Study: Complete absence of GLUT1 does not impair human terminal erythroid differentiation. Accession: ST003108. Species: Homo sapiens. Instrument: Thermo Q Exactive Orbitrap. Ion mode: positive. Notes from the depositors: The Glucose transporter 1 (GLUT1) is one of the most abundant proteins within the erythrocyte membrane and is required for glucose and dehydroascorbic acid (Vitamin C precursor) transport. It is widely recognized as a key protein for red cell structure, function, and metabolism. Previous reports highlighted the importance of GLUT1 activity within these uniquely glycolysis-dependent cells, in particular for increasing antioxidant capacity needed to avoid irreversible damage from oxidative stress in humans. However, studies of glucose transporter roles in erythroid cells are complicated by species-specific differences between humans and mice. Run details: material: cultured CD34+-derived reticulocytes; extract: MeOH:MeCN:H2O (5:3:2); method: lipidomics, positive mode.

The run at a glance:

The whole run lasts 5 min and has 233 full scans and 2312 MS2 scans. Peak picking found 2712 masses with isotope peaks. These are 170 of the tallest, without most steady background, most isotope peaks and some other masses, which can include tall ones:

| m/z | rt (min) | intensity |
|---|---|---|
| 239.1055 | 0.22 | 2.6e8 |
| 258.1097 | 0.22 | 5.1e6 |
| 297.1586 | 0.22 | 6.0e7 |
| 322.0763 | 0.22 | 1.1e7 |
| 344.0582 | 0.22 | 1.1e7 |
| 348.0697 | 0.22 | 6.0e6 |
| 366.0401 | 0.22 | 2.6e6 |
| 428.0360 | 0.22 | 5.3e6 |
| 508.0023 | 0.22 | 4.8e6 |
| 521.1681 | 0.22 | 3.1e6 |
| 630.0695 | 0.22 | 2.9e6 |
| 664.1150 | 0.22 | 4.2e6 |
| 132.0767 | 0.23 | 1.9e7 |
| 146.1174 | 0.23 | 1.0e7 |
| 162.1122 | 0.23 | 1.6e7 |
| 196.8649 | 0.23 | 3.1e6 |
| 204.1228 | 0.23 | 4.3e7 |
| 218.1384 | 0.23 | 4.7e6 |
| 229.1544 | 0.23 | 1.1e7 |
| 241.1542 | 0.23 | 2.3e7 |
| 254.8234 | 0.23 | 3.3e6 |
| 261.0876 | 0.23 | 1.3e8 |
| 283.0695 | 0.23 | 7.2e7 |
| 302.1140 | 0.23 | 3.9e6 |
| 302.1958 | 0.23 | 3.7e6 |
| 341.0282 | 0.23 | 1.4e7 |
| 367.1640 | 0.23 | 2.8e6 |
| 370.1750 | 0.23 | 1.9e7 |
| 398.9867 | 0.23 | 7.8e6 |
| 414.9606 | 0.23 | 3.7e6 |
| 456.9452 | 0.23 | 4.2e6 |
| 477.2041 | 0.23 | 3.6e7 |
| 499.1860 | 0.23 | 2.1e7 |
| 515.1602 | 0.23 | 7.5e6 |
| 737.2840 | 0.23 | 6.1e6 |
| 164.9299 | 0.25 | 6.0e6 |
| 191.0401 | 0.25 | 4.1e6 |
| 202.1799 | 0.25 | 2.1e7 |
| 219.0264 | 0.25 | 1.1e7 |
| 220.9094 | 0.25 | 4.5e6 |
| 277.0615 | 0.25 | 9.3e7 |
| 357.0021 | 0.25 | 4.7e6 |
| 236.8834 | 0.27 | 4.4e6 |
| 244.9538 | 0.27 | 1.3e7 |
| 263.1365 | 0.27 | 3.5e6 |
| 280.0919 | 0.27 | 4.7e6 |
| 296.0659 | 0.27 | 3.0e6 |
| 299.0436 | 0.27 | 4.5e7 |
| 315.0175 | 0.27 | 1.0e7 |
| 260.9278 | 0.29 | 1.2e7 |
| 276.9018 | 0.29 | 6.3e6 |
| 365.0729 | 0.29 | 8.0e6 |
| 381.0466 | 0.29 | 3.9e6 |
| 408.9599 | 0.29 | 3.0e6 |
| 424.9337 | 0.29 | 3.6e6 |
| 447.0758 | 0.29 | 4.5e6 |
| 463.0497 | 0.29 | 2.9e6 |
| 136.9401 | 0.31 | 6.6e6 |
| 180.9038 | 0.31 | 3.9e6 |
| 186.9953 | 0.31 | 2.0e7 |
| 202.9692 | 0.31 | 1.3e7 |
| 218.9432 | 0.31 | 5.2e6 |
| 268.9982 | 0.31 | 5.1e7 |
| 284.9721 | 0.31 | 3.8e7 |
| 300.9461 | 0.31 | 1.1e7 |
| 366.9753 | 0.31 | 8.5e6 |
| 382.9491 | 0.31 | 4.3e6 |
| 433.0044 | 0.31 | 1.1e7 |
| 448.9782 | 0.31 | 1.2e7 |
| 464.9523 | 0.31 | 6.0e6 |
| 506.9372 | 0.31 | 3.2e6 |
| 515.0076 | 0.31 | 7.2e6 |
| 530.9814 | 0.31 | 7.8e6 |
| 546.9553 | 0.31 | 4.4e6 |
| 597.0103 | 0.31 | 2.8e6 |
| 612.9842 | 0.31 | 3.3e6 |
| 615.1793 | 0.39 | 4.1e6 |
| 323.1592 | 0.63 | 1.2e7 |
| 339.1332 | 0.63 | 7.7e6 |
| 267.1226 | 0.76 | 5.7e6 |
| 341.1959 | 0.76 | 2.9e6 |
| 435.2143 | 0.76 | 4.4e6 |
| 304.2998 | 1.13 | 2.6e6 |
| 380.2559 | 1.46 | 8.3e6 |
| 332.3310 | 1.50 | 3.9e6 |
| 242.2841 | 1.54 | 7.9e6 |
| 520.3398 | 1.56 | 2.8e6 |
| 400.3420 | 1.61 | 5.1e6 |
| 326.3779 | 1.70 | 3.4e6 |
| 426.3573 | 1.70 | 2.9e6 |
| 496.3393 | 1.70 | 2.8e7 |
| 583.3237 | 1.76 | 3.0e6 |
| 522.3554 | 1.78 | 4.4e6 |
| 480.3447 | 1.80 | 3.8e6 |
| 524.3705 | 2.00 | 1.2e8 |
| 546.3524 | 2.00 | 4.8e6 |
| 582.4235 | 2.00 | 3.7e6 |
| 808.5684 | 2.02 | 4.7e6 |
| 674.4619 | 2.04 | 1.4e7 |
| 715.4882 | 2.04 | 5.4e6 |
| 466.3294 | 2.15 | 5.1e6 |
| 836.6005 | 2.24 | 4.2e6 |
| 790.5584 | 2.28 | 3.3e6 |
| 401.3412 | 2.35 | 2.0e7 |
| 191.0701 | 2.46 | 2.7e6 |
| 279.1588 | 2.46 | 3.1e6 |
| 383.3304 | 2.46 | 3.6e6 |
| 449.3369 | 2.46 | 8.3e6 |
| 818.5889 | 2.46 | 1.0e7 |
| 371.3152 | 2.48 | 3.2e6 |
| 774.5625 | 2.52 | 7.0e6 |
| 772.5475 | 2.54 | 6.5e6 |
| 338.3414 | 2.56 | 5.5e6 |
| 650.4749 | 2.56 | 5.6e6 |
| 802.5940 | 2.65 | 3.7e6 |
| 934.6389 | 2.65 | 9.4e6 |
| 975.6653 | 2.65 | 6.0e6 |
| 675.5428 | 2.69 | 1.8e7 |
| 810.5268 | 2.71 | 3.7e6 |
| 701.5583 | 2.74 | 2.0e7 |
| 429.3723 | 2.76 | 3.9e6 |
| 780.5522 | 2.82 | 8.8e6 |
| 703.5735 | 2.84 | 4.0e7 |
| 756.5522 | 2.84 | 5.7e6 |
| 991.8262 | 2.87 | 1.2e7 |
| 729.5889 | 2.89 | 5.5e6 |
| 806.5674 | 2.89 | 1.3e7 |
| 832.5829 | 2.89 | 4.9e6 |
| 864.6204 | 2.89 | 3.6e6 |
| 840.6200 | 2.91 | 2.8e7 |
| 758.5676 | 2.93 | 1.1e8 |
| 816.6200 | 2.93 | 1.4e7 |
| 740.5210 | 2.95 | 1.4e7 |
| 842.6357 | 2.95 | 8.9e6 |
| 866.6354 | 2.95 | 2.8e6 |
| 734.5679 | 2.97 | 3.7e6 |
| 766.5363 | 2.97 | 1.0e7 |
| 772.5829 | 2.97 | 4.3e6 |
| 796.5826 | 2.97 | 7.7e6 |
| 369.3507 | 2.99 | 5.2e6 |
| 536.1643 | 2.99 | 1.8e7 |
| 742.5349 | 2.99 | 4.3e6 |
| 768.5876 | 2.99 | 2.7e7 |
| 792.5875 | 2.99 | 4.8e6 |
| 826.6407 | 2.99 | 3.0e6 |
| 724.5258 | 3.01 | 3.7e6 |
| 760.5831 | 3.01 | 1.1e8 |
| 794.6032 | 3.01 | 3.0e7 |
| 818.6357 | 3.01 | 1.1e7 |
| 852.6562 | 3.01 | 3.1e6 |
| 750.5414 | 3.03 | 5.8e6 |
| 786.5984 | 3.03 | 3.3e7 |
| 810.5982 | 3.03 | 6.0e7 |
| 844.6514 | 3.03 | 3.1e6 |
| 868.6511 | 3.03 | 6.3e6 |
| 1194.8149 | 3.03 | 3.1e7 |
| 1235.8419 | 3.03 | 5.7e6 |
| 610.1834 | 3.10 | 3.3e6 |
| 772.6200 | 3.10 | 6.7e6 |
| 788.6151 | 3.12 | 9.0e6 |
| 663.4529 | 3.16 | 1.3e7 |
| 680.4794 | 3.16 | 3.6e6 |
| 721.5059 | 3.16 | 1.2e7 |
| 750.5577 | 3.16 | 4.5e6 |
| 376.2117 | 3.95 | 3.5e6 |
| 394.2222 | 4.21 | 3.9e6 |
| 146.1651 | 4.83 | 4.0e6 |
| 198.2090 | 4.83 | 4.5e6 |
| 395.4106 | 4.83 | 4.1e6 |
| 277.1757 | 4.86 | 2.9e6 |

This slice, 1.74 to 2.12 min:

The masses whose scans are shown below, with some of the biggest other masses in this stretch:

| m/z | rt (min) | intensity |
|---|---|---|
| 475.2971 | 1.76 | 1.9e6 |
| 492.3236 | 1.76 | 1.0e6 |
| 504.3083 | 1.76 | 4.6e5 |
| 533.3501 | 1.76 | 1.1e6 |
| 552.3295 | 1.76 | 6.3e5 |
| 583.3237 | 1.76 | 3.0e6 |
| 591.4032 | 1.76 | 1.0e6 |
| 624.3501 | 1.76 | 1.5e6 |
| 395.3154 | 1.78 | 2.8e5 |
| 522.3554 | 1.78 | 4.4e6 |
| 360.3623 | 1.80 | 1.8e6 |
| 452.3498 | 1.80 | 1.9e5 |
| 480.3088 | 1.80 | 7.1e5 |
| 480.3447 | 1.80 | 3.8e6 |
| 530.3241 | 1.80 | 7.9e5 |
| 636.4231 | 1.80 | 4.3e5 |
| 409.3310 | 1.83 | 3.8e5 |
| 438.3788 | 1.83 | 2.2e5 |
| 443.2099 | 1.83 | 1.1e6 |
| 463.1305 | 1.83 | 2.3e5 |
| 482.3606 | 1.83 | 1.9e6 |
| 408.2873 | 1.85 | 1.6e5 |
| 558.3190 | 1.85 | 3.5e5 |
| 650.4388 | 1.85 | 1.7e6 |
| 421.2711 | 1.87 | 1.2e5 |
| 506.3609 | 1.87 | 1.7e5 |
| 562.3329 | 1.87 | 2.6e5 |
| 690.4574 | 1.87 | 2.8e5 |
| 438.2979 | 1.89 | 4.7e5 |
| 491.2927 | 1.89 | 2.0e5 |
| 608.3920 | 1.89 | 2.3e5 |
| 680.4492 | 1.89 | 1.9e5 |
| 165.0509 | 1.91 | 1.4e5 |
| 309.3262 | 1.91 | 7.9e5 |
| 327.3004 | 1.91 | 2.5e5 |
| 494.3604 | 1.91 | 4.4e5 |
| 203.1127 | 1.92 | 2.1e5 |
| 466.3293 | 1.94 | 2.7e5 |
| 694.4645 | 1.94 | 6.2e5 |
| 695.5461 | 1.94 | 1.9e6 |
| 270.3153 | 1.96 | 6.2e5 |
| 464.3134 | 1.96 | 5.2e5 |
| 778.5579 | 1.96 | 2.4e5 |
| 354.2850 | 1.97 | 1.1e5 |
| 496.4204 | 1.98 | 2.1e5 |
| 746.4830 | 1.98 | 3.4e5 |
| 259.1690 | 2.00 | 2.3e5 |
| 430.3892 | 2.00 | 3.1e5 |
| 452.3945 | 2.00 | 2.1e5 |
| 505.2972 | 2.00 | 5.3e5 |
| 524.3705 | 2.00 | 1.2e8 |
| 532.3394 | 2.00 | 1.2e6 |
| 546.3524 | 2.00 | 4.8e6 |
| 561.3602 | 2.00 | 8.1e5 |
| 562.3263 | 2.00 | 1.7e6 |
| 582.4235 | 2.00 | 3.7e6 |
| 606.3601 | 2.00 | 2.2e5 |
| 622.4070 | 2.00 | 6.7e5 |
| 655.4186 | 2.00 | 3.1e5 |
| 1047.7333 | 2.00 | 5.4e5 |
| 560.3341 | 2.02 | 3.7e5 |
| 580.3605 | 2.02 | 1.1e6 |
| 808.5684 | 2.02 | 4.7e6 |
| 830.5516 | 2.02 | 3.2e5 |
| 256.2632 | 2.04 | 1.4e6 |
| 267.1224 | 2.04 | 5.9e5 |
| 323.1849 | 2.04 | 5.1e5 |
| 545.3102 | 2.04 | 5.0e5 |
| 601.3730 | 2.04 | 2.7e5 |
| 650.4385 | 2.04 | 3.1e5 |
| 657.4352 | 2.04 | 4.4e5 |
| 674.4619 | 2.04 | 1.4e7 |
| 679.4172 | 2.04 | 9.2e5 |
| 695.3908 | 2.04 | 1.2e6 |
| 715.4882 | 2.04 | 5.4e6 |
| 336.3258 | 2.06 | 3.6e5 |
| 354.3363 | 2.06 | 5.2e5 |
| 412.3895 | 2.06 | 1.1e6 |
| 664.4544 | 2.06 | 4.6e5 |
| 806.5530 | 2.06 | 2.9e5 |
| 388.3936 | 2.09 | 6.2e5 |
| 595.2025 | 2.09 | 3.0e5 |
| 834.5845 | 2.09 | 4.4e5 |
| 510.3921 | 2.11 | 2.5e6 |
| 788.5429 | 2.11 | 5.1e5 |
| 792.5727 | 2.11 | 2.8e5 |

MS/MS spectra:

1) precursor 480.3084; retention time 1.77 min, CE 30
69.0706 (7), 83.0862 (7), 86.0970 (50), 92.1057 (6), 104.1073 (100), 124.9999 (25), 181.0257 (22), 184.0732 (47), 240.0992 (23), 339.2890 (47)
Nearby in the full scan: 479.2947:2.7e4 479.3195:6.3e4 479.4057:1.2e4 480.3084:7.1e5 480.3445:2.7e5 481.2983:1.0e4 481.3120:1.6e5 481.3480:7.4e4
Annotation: The ion is C23H47NO7P+. Likely class: Glycerophospholipids.
Annotated peaks: 69.0706 C5H9+; 83.0862 C6H11+; 86.0970 C5H12N+; 104.1073 C5H14NO+; 124.9999 C2H6O4P+; 181.0257 C5H10O5P+; 184.0732 C5H15NO4P+; 240.0992 C8H19NO5P+

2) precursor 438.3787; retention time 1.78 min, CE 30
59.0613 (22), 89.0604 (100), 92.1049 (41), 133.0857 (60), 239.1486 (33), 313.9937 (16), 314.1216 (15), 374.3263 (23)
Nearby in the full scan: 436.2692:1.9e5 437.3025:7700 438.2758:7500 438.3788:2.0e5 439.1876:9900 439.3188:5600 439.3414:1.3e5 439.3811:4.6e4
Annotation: The ion is C23H52NO6+.
Annotated peaks: 239.1486 C10H23O6+; 374.3263 C21H44NO4+

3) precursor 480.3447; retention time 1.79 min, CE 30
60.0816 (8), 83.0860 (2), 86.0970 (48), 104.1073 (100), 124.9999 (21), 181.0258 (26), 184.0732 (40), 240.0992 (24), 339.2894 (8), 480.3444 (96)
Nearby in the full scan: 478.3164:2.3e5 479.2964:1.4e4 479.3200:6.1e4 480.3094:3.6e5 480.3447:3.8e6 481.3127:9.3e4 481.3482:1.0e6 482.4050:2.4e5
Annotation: Ion C24H51NO6P+, likely [M+H]+ of C24H50NO6P; structure open.
Annotated peaks: 60.0816 C3H10N+; 86.0970 C5H12N+; 104.1073 C5H14NO+; 124.9999 C2H6O4P+; 181.0258 C5H10O5P+; 184.0732 C5H15NO4P+; 339.2894 C21H39O3+; 480.3444 C24H51NO6P+ (precursor)

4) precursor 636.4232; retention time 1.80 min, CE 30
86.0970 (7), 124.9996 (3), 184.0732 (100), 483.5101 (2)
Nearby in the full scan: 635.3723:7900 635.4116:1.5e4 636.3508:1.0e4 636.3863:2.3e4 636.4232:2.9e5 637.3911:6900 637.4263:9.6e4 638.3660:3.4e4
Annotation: Ion C32H63NO9P+, likely [M+H]+ of C32H62NO9P; structure open. Likely class: Glycerophospholipids.
Annotated peaks: 86.0970 C5H12N+; 184.0732 C5H15NO4P+

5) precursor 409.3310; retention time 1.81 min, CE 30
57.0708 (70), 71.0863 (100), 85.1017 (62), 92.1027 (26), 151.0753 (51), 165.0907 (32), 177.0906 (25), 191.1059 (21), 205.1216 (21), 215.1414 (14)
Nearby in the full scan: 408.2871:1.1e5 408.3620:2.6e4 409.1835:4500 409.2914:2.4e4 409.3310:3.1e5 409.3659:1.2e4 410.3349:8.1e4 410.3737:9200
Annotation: Best ion formula, uncertain: C25H45O4+.
Annotated peaks: 57.0708 C4H9+; 71.0863 C5H11+; 85.1017 C6H13+; 151.0753 C9H11O2+; 165.0907 C10H13O2+; 177.0906 C11H13O2+

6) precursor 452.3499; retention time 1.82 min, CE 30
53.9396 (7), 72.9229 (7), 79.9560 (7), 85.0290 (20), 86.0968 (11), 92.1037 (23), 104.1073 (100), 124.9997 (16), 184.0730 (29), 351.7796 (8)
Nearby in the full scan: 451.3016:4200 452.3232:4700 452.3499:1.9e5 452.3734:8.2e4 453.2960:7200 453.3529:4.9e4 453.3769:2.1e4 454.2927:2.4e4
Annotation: Ion C23H51NO5P+, likely [M+H]+ of C23H50NO5P; structure open.
Annotated peaks: 85.0290 C4H5O2+; 86.0968 C5H12N+; 104.1073 C5H14NO+; 124.9997 C2H6O4P+; 184.0730 C5H15NO4P+

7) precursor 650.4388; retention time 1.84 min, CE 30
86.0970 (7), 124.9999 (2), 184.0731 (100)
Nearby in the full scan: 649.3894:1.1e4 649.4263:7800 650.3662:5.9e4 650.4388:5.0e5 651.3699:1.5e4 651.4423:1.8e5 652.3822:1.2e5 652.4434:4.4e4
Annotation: A weak lead: PC 25:1;O, C33H65NO9P, [M]+.
Annotated peaks: 86.0970 C5H12N+; 184.0731 C5H15NO4P+

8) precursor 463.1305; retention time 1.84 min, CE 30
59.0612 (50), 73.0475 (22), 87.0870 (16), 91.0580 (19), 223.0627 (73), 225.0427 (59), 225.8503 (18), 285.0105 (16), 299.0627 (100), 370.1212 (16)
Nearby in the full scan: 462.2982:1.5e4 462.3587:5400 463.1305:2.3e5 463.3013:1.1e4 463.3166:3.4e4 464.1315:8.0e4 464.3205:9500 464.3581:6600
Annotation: Likely siloxane background ion.

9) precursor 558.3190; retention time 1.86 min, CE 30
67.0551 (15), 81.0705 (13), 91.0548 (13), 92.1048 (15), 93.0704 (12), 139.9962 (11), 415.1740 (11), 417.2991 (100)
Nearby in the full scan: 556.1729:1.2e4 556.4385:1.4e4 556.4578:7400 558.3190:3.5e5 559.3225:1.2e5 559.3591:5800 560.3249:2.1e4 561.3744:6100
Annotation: The ion is C28H49NO8P+.

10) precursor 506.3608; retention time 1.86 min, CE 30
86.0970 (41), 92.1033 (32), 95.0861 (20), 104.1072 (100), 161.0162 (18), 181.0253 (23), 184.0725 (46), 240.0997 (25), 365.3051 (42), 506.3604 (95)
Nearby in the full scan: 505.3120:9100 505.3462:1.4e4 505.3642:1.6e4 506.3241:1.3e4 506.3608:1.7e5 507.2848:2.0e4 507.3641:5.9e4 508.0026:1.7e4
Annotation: Ion C26H53NO6P+, likely [M+H]+ of C26H52NO6P; structure open.
Annotated peaks: 86.0970 C5H12N+; 95.0861 C7H11+; 104.1072 C5H14NO+; 240.0997 C8H19NO5P+; 365.3051 C23H41O3+; 506.3604 C26H53NO6P+ (precursor)

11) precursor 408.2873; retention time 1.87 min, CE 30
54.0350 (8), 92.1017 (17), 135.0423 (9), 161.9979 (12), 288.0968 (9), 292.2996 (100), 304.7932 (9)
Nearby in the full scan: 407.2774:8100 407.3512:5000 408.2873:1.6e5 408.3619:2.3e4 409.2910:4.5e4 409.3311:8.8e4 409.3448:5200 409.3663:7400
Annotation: Best ion formula, uncertain: C20H43NO5P+.

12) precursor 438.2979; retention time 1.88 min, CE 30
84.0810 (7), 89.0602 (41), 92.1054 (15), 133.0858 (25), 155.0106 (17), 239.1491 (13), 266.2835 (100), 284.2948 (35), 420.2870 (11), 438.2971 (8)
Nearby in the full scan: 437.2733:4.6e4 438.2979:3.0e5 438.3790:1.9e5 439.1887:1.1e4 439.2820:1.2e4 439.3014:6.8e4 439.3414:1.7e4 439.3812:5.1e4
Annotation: The ion is C21H45NO6P+. Likely class: Glycerophospholipids.
Annotated peaks: 84.0810 C5H10N+; 155.0106 C3H8O5P+; 284.2948 C18H38NO+; 420.2870 C21H43NO5P+ (loss of H2O); 438.2971 C21H45NO6P+ (precursor)

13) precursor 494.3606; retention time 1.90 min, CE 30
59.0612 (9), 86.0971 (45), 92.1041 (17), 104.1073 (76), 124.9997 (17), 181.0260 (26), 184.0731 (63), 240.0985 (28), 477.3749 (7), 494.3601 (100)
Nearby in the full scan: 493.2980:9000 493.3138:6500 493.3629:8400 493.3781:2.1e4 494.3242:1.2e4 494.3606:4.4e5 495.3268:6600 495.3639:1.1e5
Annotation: Ion C25H53NO6P+, likely [M+H]+ of C25H52NO6P; structure open.
Annotated peaks: 86.0971 C5H12N+; 104.1073 C5H14NO+; 124.9997 C2H6O4P+; 181.0260 C5H10O5P+; 184.0731 C5H15NO4P+; 494.3601 C25H53NO6P+ (precursor)

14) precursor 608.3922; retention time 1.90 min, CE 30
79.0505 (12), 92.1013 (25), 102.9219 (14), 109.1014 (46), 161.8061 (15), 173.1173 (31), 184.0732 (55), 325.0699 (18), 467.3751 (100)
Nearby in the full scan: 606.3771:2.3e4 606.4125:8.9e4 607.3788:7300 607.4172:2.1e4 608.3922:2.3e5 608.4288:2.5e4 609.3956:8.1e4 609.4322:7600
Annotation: The ion is C30H59NO9P+.
Annotated peaks: 109.1014 C8H13+; 173.1173 C9H17O3+; 184.0732 C5H15NO4P+; 325.0699 C11H18O9P+; 467.3751 C28H51O5+

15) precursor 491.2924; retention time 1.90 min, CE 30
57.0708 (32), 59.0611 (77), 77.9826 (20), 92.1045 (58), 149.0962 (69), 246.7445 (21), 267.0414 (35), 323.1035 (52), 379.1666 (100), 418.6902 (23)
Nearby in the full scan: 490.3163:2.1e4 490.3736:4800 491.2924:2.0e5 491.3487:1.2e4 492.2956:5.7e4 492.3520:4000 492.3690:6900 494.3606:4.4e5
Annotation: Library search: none. No confident formula.

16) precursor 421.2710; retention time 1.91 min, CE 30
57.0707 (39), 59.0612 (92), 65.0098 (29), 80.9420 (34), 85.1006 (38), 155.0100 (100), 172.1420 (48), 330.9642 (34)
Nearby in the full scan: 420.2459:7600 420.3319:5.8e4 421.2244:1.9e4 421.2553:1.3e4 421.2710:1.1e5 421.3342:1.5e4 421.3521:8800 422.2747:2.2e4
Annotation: Best ion formula, uncertain: C21H42O6P+. This scan alone may not settle the call. Much of the strong signal is not assigned to this ion.

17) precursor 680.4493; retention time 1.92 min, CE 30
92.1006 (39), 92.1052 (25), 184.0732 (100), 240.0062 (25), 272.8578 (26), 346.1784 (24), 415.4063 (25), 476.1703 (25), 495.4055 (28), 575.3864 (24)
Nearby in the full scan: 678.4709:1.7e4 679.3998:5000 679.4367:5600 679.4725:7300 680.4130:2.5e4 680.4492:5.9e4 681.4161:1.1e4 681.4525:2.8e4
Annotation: A weak lead: PC 26:1;O2, C34H67NO10P, [M]+.
Annotated peaks: 184.0732 C5H15NO4P+; 240.0062 C9H7NO5P+; 346.1784 C16H29NO5P+; 495.4055 C30H55O5+

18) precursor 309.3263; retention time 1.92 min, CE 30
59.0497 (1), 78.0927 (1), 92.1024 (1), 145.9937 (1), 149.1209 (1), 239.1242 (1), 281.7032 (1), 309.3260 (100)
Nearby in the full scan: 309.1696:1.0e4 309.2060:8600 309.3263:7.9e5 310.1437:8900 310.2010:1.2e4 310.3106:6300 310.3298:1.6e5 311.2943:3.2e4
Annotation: Best ion formula, uncertain: C20H41N2+. This ion alone may not settle the call.

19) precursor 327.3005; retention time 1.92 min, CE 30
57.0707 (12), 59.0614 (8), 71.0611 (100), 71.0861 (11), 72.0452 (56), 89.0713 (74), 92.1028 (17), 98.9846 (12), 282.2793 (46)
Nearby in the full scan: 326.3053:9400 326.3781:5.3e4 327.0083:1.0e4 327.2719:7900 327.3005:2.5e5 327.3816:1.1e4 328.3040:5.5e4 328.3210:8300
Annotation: Ion C19H39N2O2+, likely [M+H]+ of C19H38N2O2; structure open.
Annotated peaks: 57.0707 C4H9+; 59.0614 C2H7N2+; 71.0611 C3H7N2+; 71.0861 C5H11+; 72.0452 C3H6NO+; 89.0713 C3H9N2O+; 282.2793 C18H36NO+ (loss of CH3NO)
Possible structures for C19H38N2O2 [M+H]+ (probability): CCCCCCCCCCCCCCCC(=O)NCCNC=O (in silico) (0.07); N-(3-amino-3-oxopropyl)hexadecanamide, CCCCCCCCCCCCCCCC(=O)NCCC(N)=O (0.04); something else (0.89)

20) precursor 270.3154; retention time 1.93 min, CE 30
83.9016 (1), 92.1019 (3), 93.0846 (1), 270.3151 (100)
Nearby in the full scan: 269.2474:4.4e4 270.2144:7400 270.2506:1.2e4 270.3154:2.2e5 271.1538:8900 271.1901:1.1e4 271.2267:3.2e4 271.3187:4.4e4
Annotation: Best ion formula, uncertain: C18H40N+.

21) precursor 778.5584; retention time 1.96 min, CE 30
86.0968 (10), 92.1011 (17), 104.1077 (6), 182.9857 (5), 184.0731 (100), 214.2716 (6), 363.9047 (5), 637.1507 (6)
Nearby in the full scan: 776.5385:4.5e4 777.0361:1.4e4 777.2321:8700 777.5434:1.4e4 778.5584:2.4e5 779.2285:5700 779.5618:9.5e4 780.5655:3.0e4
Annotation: A weak lead: PS 35:0, C41H80NO10P, [M+H]+.
Annotated peaks: 86.0968 C5H12N+; 104.1077 C5H14NO+; 184.0731 C5H15NO4P+

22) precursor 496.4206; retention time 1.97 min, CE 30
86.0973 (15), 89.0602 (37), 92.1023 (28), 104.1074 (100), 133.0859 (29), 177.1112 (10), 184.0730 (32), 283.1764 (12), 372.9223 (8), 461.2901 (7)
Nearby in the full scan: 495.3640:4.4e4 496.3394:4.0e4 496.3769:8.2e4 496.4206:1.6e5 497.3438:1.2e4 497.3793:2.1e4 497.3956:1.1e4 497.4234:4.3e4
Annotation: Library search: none. No confident formula.

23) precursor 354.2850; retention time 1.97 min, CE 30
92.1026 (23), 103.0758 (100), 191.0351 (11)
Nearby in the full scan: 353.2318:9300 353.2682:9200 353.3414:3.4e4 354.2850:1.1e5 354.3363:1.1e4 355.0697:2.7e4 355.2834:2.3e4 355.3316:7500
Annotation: Best ion formula, uncertain: C17H40NO6+. This scan alone may not settle the call.
Annotated peaks: 103.0758 C5H11O2+
Possible structures for C17H36O6 [M+NH4]+ (probability): CCCCCCOCCOCCOCCOCCOCCOC (0.14); something else (0.86)

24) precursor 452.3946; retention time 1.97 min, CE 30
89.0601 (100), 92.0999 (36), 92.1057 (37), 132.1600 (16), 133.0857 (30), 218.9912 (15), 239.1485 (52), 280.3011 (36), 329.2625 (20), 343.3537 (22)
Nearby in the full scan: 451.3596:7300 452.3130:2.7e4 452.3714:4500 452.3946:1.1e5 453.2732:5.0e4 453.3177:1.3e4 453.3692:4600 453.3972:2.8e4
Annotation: The ion is C24H54NO6+. This scan alone may not settle the call.

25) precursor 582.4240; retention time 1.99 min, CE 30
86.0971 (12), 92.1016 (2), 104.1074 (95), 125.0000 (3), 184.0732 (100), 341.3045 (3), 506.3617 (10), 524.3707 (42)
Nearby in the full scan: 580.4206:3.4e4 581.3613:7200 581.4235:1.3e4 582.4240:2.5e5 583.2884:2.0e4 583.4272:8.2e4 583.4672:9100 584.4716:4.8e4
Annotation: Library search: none. No confident formula.

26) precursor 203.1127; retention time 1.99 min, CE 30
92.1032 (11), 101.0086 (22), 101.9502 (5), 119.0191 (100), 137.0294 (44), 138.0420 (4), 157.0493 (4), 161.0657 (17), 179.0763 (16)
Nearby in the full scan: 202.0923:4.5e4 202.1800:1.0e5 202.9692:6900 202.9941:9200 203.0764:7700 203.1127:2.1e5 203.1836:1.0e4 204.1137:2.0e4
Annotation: Reads as magnesium adduct ion (MgC8H19O4+).

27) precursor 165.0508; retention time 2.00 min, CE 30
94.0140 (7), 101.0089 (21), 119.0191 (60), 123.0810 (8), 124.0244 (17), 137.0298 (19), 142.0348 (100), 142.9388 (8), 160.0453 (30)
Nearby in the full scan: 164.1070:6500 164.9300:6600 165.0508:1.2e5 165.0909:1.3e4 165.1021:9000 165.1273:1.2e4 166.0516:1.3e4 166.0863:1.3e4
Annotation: Reads as magnesium adduct ion (MgC6H9N2O2+).

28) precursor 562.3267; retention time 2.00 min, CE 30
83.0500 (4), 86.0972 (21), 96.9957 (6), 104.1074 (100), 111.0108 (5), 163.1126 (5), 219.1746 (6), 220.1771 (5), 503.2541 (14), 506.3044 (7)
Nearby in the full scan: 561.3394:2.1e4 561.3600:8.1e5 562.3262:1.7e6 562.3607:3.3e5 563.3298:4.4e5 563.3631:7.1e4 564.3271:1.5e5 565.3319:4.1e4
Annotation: Likely the lipid LPC 18:0 (C26H54NO7P, [M+K]+).
Annotated peaks: 86.0972 C5H12N+; 104.1074 C5H14NO+; 163.1126 C11H15O+; 219.1746 C15H23O+; 503.2541 C23H45KO7P+ (loss of C3H9N)

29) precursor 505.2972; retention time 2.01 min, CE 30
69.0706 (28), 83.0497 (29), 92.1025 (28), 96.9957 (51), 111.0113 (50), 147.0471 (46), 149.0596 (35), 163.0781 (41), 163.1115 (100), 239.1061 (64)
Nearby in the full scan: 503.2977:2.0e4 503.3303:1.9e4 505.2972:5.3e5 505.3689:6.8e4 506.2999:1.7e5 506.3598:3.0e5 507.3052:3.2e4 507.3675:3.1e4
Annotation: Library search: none. No confident formula.

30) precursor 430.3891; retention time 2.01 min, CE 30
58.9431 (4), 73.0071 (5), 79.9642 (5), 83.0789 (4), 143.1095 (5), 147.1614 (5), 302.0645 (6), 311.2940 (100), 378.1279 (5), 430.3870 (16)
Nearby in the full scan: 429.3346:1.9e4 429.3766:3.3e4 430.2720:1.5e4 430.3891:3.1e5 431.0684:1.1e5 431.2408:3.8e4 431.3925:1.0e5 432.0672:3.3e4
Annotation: Best ion formula, uncertain: C25H52NO4+. This scan alone may not settle the call.

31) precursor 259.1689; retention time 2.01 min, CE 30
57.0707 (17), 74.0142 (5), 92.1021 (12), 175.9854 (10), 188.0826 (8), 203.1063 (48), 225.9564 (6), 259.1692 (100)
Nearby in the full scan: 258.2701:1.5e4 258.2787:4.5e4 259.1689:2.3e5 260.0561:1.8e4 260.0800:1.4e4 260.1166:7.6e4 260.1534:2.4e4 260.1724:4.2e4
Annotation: The ion is C17H23O2+. This scan alone may not settle the call.
Annotated peaks: 57.0707 C4H9+; 203.1063 C13H15O2+ (loss of C4H8); 259.1692 C17H23O2+ (precursor)

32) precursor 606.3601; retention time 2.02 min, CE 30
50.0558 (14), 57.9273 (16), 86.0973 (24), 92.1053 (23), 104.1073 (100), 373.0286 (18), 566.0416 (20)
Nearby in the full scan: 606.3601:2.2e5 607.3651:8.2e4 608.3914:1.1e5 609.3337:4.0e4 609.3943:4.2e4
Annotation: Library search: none. Candidate ion formulas, none certain: C26H57NO12P+ 0.18.

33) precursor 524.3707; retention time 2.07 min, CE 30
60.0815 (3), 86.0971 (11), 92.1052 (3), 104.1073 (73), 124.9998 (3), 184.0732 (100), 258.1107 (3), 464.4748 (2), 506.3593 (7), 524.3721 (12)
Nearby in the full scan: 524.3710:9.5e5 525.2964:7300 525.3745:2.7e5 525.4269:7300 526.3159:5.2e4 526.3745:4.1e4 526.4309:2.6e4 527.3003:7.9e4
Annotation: Appears at about the same time as scan 28, and the two masses fit one molecule, C26H54NO7P, as [M+K]+ there and [M+H]+ here. Level 3: LPC 18:0 | C26H54NO7P | [M+H]+. Branching and the place of the chain on the backbone are not determined.
Annotated peaks: 86.0971 C5H12N+; 104.1073 C5H14NO+; 184.0732 C5H15NO4P+; 524.3721 C26H55NO7P+ (precursor)

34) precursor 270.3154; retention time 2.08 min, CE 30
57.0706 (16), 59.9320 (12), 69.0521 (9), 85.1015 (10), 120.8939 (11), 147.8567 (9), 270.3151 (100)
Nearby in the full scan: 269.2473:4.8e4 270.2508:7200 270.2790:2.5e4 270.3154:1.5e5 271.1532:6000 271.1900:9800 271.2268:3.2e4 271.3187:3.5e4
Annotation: The ion is C18H40N+.

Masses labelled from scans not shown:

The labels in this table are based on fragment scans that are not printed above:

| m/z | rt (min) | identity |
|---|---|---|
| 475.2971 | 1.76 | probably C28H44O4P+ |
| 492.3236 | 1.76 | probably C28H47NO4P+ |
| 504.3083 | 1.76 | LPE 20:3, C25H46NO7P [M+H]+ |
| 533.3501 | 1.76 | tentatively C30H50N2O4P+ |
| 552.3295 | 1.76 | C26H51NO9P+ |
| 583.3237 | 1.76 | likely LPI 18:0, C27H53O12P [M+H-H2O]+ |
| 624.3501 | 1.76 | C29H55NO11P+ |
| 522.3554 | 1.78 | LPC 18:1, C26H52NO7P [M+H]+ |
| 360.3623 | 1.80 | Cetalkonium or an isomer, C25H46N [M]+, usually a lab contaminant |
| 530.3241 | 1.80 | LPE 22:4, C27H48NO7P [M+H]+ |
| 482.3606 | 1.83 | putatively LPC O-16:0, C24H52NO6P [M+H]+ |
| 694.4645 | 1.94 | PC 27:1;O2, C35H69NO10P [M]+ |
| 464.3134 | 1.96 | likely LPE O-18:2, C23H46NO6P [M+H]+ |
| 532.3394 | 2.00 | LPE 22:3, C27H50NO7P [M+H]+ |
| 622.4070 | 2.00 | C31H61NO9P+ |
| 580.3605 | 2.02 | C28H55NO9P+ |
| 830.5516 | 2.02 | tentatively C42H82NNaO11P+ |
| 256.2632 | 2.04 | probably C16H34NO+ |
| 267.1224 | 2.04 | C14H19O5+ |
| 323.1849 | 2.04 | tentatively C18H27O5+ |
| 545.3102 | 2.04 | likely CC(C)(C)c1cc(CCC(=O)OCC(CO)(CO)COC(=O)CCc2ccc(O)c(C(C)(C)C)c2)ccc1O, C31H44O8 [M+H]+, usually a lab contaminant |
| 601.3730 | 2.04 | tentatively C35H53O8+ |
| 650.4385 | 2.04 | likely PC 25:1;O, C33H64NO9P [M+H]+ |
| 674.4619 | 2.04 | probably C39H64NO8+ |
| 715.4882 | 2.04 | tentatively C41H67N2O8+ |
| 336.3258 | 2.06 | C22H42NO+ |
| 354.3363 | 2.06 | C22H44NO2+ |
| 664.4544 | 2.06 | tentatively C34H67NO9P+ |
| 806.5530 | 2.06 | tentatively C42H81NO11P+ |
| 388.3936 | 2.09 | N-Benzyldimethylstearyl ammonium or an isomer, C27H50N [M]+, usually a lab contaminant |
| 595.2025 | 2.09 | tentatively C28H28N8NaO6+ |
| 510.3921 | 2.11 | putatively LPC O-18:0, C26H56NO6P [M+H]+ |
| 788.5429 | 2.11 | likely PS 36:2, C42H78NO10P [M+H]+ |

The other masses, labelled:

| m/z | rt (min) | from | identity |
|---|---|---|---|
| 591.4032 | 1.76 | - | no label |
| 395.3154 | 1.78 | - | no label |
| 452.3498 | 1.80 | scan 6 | probably C23H50NO5P [M+H]+ |
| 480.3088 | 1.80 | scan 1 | C23H47NO7P+ |
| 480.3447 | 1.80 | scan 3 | probably C24H50NO6P [M+H]+ |
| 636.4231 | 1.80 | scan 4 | probably C32H62NO9P [M+H]+ |
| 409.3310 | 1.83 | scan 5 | tentatively C25H45O4+ |
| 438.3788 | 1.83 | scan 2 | C23H52NO6+ |
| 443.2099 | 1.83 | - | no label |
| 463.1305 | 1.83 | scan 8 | probably a siloxane background ion |
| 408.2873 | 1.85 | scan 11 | tentatively C20H43NO5P+ |
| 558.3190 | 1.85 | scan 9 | probably C28H49NO8P+ |
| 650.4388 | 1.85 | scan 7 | tentatively PC 25:1;O, C33H65NO9P [M]+ |
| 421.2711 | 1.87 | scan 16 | tentatively C21H42O6P+ (the spectrum may be mixed) |
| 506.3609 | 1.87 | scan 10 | probably C26H52NO6P [M+H]+ |
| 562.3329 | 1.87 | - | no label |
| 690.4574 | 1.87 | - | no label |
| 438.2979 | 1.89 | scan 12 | C21H45NO6P+ |
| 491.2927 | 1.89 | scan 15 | no label |
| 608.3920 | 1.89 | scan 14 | C30H59NO9P+ |
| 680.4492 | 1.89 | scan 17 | tentatively PC 26:1;O2, C34H67NO10P [M]+ |
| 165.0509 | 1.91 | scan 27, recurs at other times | probably a magnesium adduct ion (perhaps background, or a peak's tail) |
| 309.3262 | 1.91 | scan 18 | tentatively C20H41N2+ |
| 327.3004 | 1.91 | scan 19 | probably C19H38N2O2 [M+H]+ |
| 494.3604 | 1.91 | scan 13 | probably C25H52NO6P [M+H]+ |
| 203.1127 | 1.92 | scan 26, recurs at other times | probably a magnesium adduct ion (perhaps background, or a peak's tail) |
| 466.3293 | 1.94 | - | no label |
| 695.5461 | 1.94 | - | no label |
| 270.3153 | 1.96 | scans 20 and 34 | tentatively C18H40N+ |
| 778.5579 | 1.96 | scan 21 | tentatively PS 35:0, C41H80NO10P [M+H]+ |
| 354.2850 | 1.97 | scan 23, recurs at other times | tentatively C17H40NO6+ (perhaps background, or a peak's tail) |
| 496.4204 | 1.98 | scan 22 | no label |
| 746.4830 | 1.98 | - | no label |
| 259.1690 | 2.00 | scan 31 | probably C17H23O2+ |
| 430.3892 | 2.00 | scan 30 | tentatively C25H52NO4+ |
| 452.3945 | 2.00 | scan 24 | probably C24H54NO6+ |
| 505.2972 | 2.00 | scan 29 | no label |
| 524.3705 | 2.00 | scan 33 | LPC 18:0, C26H54NO7P [M+H]+ |
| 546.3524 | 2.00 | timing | probably [M+Na]+ of the molecule that gives 524.3705 (LPC 18:0) |
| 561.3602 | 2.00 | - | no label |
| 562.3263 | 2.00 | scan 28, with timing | probably [M+K]+ of the molecule that gives 524.3705 (LPC 18:0) |
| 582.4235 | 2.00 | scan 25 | no label |
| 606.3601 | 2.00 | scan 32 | no label |
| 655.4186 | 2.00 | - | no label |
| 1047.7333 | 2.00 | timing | probably [2M+H]+ of the molecule that gives 524.3705 (LPC 18:0) |
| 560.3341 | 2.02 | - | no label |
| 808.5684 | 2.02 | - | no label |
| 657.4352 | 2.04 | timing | probably [M+H]+ of the molecule that gives 674.4619 (C39H60O8) |
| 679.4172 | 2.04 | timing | probably [M+Na]+ of the molecule that gives 674.4619 (C39H60O8) |
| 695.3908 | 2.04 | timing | probably [M+K]+ of the molecule that gives 674.4619 (C39H60O8) |
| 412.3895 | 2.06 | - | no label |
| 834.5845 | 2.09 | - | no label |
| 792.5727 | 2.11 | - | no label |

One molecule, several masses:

- At 2.00 min, 4 masses probably come from one molecule, LPC 18:0 (C26H54NO7P): 524.3705 [M+H]+, 546.3524 [M+Na]+, 562.3263 [M+K]+ and 1047.7333 [2M+H]+.
- At 2.04 min, 4 masses probably come from one molecule, C39H60O8: 674.4619 [M+NH4]+, 657.4352 [M+H]+, 679.4172 [M+Na]+ and 695.3908 [M+K]+.